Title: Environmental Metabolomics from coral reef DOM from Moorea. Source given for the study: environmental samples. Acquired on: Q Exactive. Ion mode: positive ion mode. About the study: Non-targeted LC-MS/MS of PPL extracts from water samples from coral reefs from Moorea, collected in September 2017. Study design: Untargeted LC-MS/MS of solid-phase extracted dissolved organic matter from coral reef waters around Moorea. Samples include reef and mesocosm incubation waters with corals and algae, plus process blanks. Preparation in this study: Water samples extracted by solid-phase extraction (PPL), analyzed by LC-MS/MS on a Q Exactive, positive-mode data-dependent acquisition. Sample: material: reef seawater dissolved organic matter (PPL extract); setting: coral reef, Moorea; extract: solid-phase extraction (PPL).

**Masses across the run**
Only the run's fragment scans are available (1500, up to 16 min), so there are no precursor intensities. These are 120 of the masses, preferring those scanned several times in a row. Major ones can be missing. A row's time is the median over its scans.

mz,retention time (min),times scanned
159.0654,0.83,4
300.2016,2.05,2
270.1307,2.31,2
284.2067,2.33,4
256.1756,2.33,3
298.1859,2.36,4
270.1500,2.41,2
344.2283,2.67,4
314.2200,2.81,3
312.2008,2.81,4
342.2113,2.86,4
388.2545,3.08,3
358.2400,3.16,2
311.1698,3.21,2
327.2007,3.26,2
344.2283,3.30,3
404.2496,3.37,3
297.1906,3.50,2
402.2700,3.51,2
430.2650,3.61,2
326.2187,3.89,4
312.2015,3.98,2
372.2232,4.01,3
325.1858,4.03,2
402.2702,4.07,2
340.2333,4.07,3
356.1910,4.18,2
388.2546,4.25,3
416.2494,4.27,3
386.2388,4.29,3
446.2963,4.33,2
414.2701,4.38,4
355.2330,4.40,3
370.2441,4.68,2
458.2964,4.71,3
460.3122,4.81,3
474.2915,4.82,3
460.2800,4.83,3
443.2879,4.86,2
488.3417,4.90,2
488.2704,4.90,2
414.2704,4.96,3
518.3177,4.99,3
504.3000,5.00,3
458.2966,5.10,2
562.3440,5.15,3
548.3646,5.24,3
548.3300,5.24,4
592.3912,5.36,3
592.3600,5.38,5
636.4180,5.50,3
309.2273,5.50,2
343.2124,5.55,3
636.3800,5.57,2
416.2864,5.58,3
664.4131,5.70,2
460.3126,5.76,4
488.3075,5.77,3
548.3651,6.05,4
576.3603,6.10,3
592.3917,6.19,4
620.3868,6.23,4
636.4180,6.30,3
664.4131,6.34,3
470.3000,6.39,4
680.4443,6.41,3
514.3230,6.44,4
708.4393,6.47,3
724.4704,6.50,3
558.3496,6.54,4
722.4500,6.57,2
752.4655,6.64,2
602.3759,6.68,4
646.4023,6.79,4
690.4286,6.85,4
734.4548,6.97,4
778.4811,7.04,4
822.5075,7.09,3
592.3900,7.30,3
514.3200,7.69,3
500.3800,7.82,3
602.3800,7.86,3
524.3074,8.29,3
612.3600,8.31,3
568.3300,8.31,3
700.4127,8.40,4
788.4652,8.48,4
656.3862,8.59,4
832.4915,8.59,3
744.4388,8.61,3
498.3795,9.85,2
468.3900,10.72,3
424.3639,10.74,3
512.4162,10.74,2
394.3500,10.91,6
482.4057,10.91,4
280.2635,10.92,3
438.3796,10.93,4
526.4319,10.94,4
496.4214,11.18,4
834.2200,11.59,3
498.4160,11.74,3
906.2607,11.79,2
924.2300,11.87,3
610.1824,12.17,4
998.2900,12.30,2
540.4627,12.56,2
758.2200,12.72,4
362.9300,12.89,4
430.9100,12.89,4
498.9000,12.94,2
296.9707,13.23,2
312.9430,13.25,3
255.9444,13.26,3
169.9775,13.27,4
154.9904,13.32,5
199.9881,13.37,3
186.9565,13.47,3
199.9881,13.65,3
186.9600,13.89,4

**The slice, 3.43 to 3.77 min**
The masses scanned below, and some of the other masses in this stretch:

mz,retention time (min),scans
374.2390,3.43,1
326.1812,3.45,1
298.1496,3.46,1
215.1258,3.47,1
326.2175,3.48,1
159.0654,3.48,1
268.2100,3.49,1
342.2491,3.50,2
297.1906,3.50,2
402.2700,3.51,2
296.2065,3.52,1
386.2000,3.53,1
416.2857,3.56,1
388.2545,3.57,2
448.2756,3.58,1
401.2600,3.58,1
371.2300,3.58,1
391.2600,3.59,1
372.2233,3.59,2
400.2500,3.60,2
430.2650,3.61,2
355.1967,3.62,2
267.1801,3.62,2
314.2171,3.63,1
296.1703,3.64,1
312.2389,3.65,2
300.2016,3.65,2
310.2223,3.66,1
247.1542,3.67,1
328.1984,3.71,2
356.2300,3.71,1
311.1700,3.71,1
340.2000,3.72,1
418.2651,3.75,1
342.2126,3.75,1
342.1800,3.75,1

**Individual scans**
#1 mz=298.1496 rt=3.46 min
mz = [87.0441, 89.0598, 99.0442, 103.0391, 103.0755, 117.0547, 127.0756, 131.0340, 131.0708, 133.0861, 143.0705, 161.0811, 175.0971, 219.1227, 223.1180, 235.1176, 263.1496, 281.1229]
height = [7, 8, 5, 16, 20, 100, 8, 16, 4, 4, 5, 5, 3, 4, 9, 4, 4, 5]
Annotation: Ion C11H24NO8+, likely [M+NH4]+ of C11H20O8; structure open.
Assigned peaks: 87.0441 = C4H7O2+; 89.0598 = C4H9O2+; 99.0442 = C5H7O2+; 103.0391 = C4H7O3+; 103.0755 = C5H11O2+; 117.0547 = C5H9O3+; 127.0756 = C7H11O2+; 131.0340 = C5H7O4+; 131.0708 = C6H11O3+; 143.0705 = C7H11O3+; 161.0811 = C7H13O4+; 223.1180 = C9H19O6+; 281.1229 = C11H21O8+

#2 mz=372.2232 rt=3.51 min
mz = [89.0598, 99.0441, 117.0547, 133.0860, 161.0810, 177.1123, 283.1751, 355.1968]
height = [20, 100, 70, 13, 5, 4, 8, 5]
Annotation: Ion C15H34NO9+, likely [M+NH4]+ of C15H30O9; structure open.
Assigned peaks: 89.0598 = C4H9O2+; 99.0441 = C5H7O2+; 117.0547 = C5H9O3+; 161.0810 = C7H13O4+; 283.1751 = C12H27O7+; 355.1968 = C15H31O9+

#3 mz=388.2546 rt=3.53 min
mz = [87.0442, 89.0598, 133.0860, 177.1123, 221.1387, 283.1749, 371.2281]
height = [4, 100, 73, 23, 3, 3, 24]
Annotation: Octaethylene glycol, OCCOCCOCCOCCOCCOCCOCCOCCO; C16H34O9, [M+NH4]+. No standard was run.
Assigned peaks: 87.0442 = C4H7O2+; 89.0598 = C4H9O2+ (*CCOCCO); 371.2281 = C16H35O9+
Candidates for C16H34O9 [M+NH4]+, with the chance of each: Octaethylene glycol, OCCOCCOCCOCCOCCOCCOCCOCCO 91%; something else 9%

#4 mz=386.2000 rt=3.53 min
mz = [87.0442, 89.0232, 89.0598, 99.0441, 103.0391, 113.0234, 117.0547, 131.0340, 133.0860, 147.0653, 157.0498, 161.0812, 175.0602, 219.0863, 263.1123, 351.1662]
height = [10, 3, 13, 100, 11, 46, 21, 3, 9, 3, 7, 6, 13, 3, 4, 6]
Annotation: Ranked ion formulas (unconfirmed): C19H32NO5S+, score 0.74. If C19H32NO5S+: fragments: 175.0602 C7H11O5+, 161.0812 C7H13O4+, 157.0498 C7H9O4+, 117.0547 C5H9O3+, 113.0234 C5H5O3+, 103.0391 C4H7O3+, 99.0441 C5H7O2+, 87.0442 C4H7O2+.

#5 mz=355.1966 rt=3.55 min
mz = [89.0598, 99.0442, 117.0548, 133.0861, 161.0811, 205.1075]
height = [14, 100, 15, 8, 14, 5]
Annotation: Comes out with scan 2, and together they fit one molecule, C15H30O9, as [M+NH4]+ there and [M+H]+ here. The ion is then C15H31O9+.
Assigned peaks: 89.0598 = C4H9O2+; 99.0442 = C5H7O2+; 117.0548 = C5H9O3+; 161.0811 = C7H13O4+; 205.1075 = C9H17O5+
Candidates for C15H30O9 [M+H]+, with the chance of each: O=C(O)CCOCCOCCOCCOCCOCCOCCO 45%; O=C(CCOCCOCCOCCO)OCCOCCOCCO (in silico) 4%; something else 51%

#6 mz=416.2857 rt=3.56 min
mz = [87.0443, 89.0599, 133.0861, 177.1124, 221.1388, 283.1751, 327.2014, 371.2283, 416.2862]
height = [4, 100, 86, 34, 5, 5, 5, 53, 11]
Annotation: Ion C18H42NO9+, likely [M+NH4]+ of C18H38O9; structure open.
Assigned peaks: 87.0443 = C4H7O2+; 89.0599 = C4H9O2+; 221.1388 = C10H21O5+; 283.1751 = C12H27O7+; 327.2014 = C14H31O8+; 371.2283 = C16H35O9+; 416.2862 = precursor
Candidates for C18H38O9 [M+NH4]+, with the chance of each: 3,6,9,12,15,18,21,24-octaoxahexacosan-1-ol, CCOCCOCCOCCOCCOCCOCCOCCOCCO 41%; something else 59%

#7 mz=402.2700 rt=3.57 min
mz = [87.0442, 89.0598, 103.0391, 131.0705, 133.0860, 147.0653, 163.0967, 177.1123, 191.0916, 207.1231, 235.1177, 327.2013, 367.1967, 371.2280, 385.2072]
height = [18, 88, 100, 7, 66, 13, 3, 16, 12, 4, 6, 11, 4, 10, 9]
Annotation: Tentatively COCCOCCOCCOCCOCCOCCOCCOCCO (C17H36O9, [M+NH4]+).
Assigned peaks: 87.0442 = C4H7O2+; 89.0598 = C4H9O2+; 103.0391 = C4H7O3+; 131.0705 = C6H11O3+; 147.0653 = C6H11O4+; 191.0916 = C8H15O5+; 327.2013 = C14H31O8+; 371.2280 = C16H35O9+
Candidates for C17H36O9 [M+NH4]+, with the chance of each: COCCOCCOCCOCCOCCOCCOCCOCCO 57%; something else 43%

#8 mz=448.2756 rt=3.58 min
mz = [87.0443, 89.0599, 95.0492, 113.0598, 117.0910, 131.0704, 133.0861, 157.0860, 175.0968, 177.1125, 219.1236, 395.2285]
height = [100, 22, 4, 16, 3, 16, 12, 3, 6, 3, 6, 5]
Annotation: Ion formula probably C18H42NO11+.
Assigned peaks: 87.0443 = C4H7O2+; 89.0599 = C4H9O2+; 95.0492 = C6H7O+; 113.0598 = C6H9O2+; 131.0704 = C6H11O3+; 175.0968 = C8H15O4+; 219.1236 = C10H19O5+; 395.2285 = C18H35O9+

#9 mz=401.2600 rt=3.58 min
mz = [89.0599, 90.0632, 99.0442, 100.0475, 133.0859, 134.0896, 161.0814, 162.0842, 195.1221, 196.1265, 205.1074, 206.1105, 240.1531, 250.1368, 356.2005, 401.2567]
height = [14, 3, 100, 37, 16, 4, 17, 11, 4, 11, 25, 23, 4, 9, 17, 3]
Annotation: Low-mass fragments fit 161.0814 C7H13O4+, 99.0442 C5H7O2+, 89.0599 C4H9O2+.

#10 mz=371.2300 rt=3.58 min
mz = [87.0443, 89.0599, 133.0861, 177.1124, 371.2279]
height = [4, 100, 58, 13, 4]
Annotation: Low-mass fragments fit 89.0599 C4H9O2+. Possible markers: 89.0599 (polyethylene glycol unit). Ranked ion formulas (unconfirmed): C17H31N4O5+, score 0.10.

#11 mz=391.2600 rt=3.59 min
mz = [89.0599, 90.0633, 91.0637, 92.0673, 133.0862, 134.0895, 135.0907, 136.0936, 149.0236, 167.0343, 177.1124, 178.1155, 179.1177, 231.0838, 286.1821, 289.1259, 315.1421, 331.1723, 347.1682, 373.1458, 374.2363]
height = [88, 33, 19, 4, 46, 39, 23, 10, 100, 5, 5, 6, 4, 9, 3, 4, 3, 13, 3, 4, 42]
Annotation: Low-mass fragments fit 89.0599 C4H9O2+. Possible markers: 89.0599 (polyethylene glycol unit).

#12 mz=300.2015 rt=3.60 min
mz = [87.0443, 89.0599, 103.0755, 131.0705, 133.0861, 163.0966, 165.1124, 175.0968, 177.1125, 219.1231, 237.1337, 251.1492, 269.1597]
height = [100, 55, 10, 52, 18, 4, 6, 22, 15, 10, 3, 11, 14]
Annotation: Ion C12H30NO7+, likely [M+NH4]+ of C12H26O7; structure open.
Assigned peaks: 87.0443 = C4H7O2+; 89.0599 = C4H9O2+; 103.0755 = C5H11O2+; 131.0705 = C6H11O3+; 163.0966 = C7H15O4+; 165.1124 = C7H17O4+; 219.1231 = C10H19O5+; 251.1492 = C11H23O6+; 269.1597 = C11H25O7+
Candidates for C12H26O7 [M+NH4]+, with the chance of each: COC(COCCOCCOCCOCCO)OC 27%; something else 73%

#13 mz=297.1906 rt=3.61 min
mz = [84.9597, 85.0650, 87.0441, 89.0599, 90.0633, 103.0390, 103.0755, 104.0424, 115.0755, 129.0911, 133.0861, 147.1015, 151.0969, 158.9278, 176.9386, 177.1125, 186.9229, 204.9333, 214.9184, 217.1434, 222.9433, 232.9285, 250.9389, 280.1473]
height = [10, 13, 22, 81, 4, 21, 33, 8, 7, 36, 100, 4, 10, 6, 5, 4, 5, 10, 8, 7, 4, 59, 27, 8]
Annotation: Tentatively hexaethylene glycol monomethyl ether, COCCOCCOCCOCCOCCOCCO (C13H28O7, [M+H]+).
Assigned peaks: 85.0650 = C5H9O+; 87.0441 = C4H7O2+; 89.0599 = C4H9O2+; 103.0390 = C4H7O3+; 103.0755 = C5H11O2+; 115.0755 = C6H11O2+; 129.0911 = C7H13O2+; 151.0969 = C6H15O4+; 217.1434 = C11H21O4+
Candidates for C13H28O7 [M+H]+, with the chance of each: hexaethylene glycol monomethyl ether, COCCOCCOCCOCCOCCOCCO 65%; something else 35%

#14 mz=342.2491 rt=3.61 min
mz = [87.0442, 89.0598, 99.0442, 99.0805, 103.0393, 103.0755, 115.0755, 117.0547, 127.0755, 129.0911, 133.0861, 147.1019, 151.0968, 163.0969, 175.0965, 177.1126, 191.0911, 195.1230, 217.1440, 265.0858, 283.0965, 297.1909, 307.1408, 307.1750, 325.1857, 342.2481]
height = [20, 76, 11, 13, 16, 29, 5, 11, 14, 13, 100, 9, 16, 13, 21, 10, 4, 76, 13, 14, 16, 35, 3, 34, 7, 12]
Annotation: Ion C15H36NO7+, likely [M+NH4]+ of C15H32O7; structure open. A better scan would help confirm this.
Assigned peaks: 87.0442 = C4H7O2+; 89.0598 = C4H9O2+; 99.0442 = C5H7O2+; 99.0805 = C6H11O+; 103.0393 = C4H7O3+; 103.0755 = C5H11O2+; 115.0755 = C6H11O2+; 117.0547 = C5H9O3+; 127.0755 = C7H11O2+; 129.0911 = C7H13O2+; 147.1019 = C7H15O3+; 151.0968 = C6H15O4+; 163.0969 = C7H15O4+; 175.0965 = C8H15O4+; 195.1230 = C8H19O5+; 297.1909 = C13H29O7+; 342.2481 = precursor

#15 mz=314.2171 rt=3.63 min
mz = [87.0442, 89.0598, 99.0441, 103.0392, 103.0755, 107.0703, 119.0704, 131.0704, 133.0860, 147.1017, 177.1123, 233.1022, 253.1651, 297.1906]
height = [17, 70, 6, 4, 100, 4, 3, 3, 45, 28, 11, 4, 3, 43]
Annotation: Likely hexaethylene glycol monomethyl ether, COCCOCCOCCOCCOCCOCCO (C13H28O7, [M+NH4]+). Class: Organooxygen compounds.
Assigned peaks: 87.0442 = C4H7O2+; 89.0598 = C4H9O2+; 99.0441 = C5H7O2+; 103.0392 = C4H7O3+; 103.0755 = C5H11O2+ (*CCOCCOC); 147.1017 = C7H15O3+ (*CCOCCOCCOC); 297.1906 = C13H29O7+
Candidates for C13H28O7 [M+NH4]+, with the chance of each: hexaethylene glycol monomethyl ether, COCCOCCOCCOCCOCCOCCO 80%; something else 20%

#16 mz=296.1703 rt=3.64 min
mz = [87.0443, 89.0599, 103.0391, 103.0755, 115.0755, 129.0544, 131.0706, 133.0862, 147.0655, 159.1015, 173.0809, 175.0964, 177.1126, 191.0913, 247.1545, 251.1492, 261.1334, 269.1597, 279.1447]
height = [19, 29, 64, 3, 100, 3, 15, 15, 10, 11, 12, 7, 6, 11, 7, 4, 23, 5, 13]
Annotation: Tentatively 1,4,7,10,13,16-hexaoxacyclooctadecan-2-one, O=C1COCCOCCOCCOCCOCCO1 or a related isomer (C12H22O7, [M+NH4]+).
Assigned peaks: 87.0443 = C4H7O2+; 89.0599 = C4H9O2+; 103.0391 = C4H7O3+; 115.0755 = C6H11O2+; 131.0706 = C6H11O3+; 147.0655 = C6H11O4+; 159.1015 = C8H15O3+; 175.0964 = C8H15O4+; 191.0913 = C8H15O5+; 251.1492 = C11H23O6+; 261.1334 = C12H21O6+; 269.1597 = C11H25O7+; 279.1447 = C12H23O7+
Candidates for C12H22O7 [M+NH4]+, with the chance of each: 1,4,7,10,13,16-hexaoxacyclooctadecan-2-one, O=C1COCCOCCOCCOCCOCCO1 27%; something else 73%

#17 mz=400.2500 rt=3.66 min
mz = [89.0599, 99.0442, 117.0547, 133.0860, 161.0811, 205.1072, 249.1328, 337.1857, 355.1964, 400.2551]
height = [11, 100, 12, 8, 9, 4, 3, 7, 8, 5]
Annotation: Low-mass fragments fit 161.0811 C7H13O4+, 117.0547 C5H9O3+, 99.0442 C5H7O2+, 89.0599 C4H9O2+.

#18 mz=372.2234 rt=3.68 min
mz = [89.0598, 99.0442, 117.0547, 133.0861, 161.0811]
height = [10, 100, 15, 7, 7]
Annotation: Ion C15H34NO9+, likely [M+NH4]+ of C15H30O9; structure open.
Assigned peaks: 89.0598 = C4H9O2+; 99.0442 = C5H7O2+; 117.0547 = C5H9O3+; 161.0811 = C7H13O4+

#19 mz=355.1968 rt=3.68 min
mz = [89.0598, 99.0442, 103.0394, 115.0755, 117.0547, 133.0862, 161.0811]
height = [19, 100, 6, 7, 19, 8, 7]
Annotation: Appears at about the same time as scan 2, and the two masses fit one molecule, C15H30O9, as [M+NH4]+ there and [M+H]+ here. So this ion is probably C15H31O9+.
Assigned peaks: 89.0598 = C4H9O2+; 99.0442 = C5H7O2+; 103.0394 = C4H7O3+; 115.0755 = C6H11O2+; 117.0547 = C5H9O3+; 161.0811 = C7H13O4+
Candidates for C15H30O9 [M+H]+, with the chance of each: O=C(O)CCOCCOCCOCCOCCOCCOCCO 45%; O=C(CCOCCOCCOCCO)OCCOCCOCCO (in silico) 4%; something else 51%

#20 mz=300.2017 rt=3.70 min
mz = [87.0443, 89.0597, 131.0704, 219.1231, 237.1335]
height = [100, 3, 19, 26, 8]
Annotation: Tentatively Hexaethylene glycol, OCCOCCOCCOCCOCCOCCO (C12H26O7, [M+NH4]+).
Assigned peaks: 87.0443 = C4H7O2+; 131.0704 = C6H11O3+; 219.1231 = C10H19O5+; 237.1335 = C10H21O6+
Candidates for C12H26O7 [M+NH4]+, with the chance of each: Hexaethylene glycol, OCCOCCOCCOCCOCCOCCO 61%; something else 39%

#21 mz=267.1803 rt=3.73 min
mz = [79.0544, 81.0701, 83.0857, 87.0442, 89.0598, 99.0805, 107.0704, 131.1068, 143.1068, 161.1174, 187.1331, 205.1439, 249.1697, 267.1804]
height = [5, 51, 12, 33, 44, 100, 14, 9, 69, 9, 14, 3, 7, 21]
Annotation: Composition C12H27O6+; not identified further. Class: Organooxygen compounds.
Assigned peaks: 79.0544 = C6H7+; 81.0701 = C6H9+; 83.0857 = C6H11+; 87.0442 = C4H7O2+; 89.0598 = C4H9O2+; 99.0805 = C6H11O+; 107.0704 = C4H11O3+; 131.1068 = C7H15O2+; 143.1068 = C8H15O2+; 161.1174 = C8H17O3+; 187.1331 = C10H19O3+; 249.1697 = C12H25O5+; 267.1804 = precursor

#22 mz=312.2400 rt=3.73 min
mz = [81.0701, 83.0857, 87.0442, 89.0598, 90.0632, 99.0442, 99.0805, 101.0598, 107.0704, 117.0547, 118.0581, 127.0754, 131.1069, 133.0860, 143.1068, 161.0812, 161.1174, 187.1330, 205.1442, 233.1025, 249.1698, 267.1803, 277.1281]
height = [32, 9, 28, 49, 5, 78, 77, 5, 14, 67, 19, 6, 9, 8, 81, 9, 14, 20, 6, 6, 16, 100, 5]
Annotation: Ion C14H34NO6+, likely [M+NH4]+ of C14H30O6; structure open. Class: Organooxygen compounds.
Assigned peaks: 81.0701 = C6H9+; 83.0857 = C6H11+; 87.0442 = C4H7O2+; 89.0598 = C4H9O2+; 99.0442 = C5H7O2+; 99.0805 = C6H11O+; 101.0598 = C5H9O2+; 107.0704 = C4H11O3+; 117.0547 = C5H9O3+; 127.0754 = C7H11O2+; 131.1069 = C7H15O2+; 143.1068 = C8H15O2+; 161.0812 = C7H13O4+; 161.1174 = C8H17O3+; 249.1698 = C12H25O5+; 267.1803 = C12H27O6+

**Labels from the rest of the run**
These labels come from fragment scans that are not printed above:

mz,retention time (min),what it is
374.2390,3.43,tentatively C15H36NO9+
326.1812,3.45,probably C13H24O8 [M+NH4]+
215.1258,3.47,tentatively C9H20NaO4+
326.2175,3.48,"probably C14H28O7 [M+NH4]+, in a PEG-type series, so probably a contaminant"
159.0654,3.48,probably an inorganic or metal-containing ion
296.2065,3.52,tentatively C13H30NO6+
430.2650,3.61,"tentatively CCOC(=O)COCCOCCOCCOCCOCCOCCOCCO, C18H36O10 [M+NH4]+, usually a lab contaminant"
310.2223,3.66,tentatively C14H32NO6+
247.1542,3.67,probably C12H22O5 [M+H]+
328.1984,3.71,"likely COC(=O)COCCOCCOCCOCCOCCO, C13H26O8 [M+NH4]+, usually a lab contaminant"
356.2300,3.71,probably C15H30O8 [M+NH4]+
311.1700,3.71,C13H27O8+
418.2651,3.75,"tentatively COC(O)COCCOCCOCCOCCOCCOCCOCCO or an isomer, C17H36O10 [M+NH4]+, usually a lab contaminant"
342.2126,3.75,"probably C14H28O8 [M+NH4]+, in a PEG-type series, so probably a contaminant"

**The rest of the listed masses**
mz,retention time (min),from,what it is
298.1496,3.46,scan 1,probably C11H20O8 [M+NH4]+
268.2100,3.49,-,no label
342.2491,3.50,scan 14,probably C15H32O7 [M+NH4]+
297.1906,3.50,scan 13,"tentatively hexaethylene glycol monomethyl ether, C13H28O7 [M+H]+, usually a lab contaminant"
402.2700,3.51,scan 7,"tentatively COCCOCCOCCOCCOCCOCCOCCOCCO, C17H36O9 [M+NH4]+, usually a lab contaminant"
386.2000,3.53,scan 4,no label
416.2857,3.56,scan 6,"probably C18H38O9 [M+NH4]+, in a PEG-type series, so probably a contaminant"
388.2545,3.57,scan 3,"Octaethylene glycol, C16H34O9 [M+NH4]+, usually a lab contaminant"
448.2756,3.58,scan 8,tentatively C18H42NO11+
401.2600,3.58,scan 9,no label
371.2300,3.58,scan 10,no label
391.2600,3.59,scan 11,no label
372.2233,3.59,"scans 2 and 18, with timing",probably [M+NH4]+ of the molecule that gives 355.1967 (C15H30O9)
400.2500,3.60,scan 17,no label
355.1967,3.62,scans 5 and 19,probably C15H30O9 [M+H]+
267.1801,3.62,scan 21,"C12H27O6+, in a PEG-type series, so probably a contaminant"
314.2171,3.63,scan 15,"likely hexaethylene glycol monomethyl ether, C13H28O7 [M+NH4]+, usually a lab contaminant"
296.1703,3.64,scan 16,"tentatively 1,4,7,10,13,16-hexaoxacyclooctadecan-2-one or an isomer, C12H22O7 [M+NH4]+, usually a lab contaminant"
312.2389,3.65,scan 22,probably C14H30O6 [M+NH4]+
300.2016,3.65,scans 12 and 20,"tentatively Hexaethylene glycol, C12H26O7 [M+NH4]+, usually a lab contaminant"
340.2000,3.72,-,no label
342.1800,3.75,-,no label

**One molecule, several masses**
- At 3.62 min, 2 masses probably come from one molecule, C15H30O9: 355.1967 [M+H]+ and 372.2233 [M+NH4]+.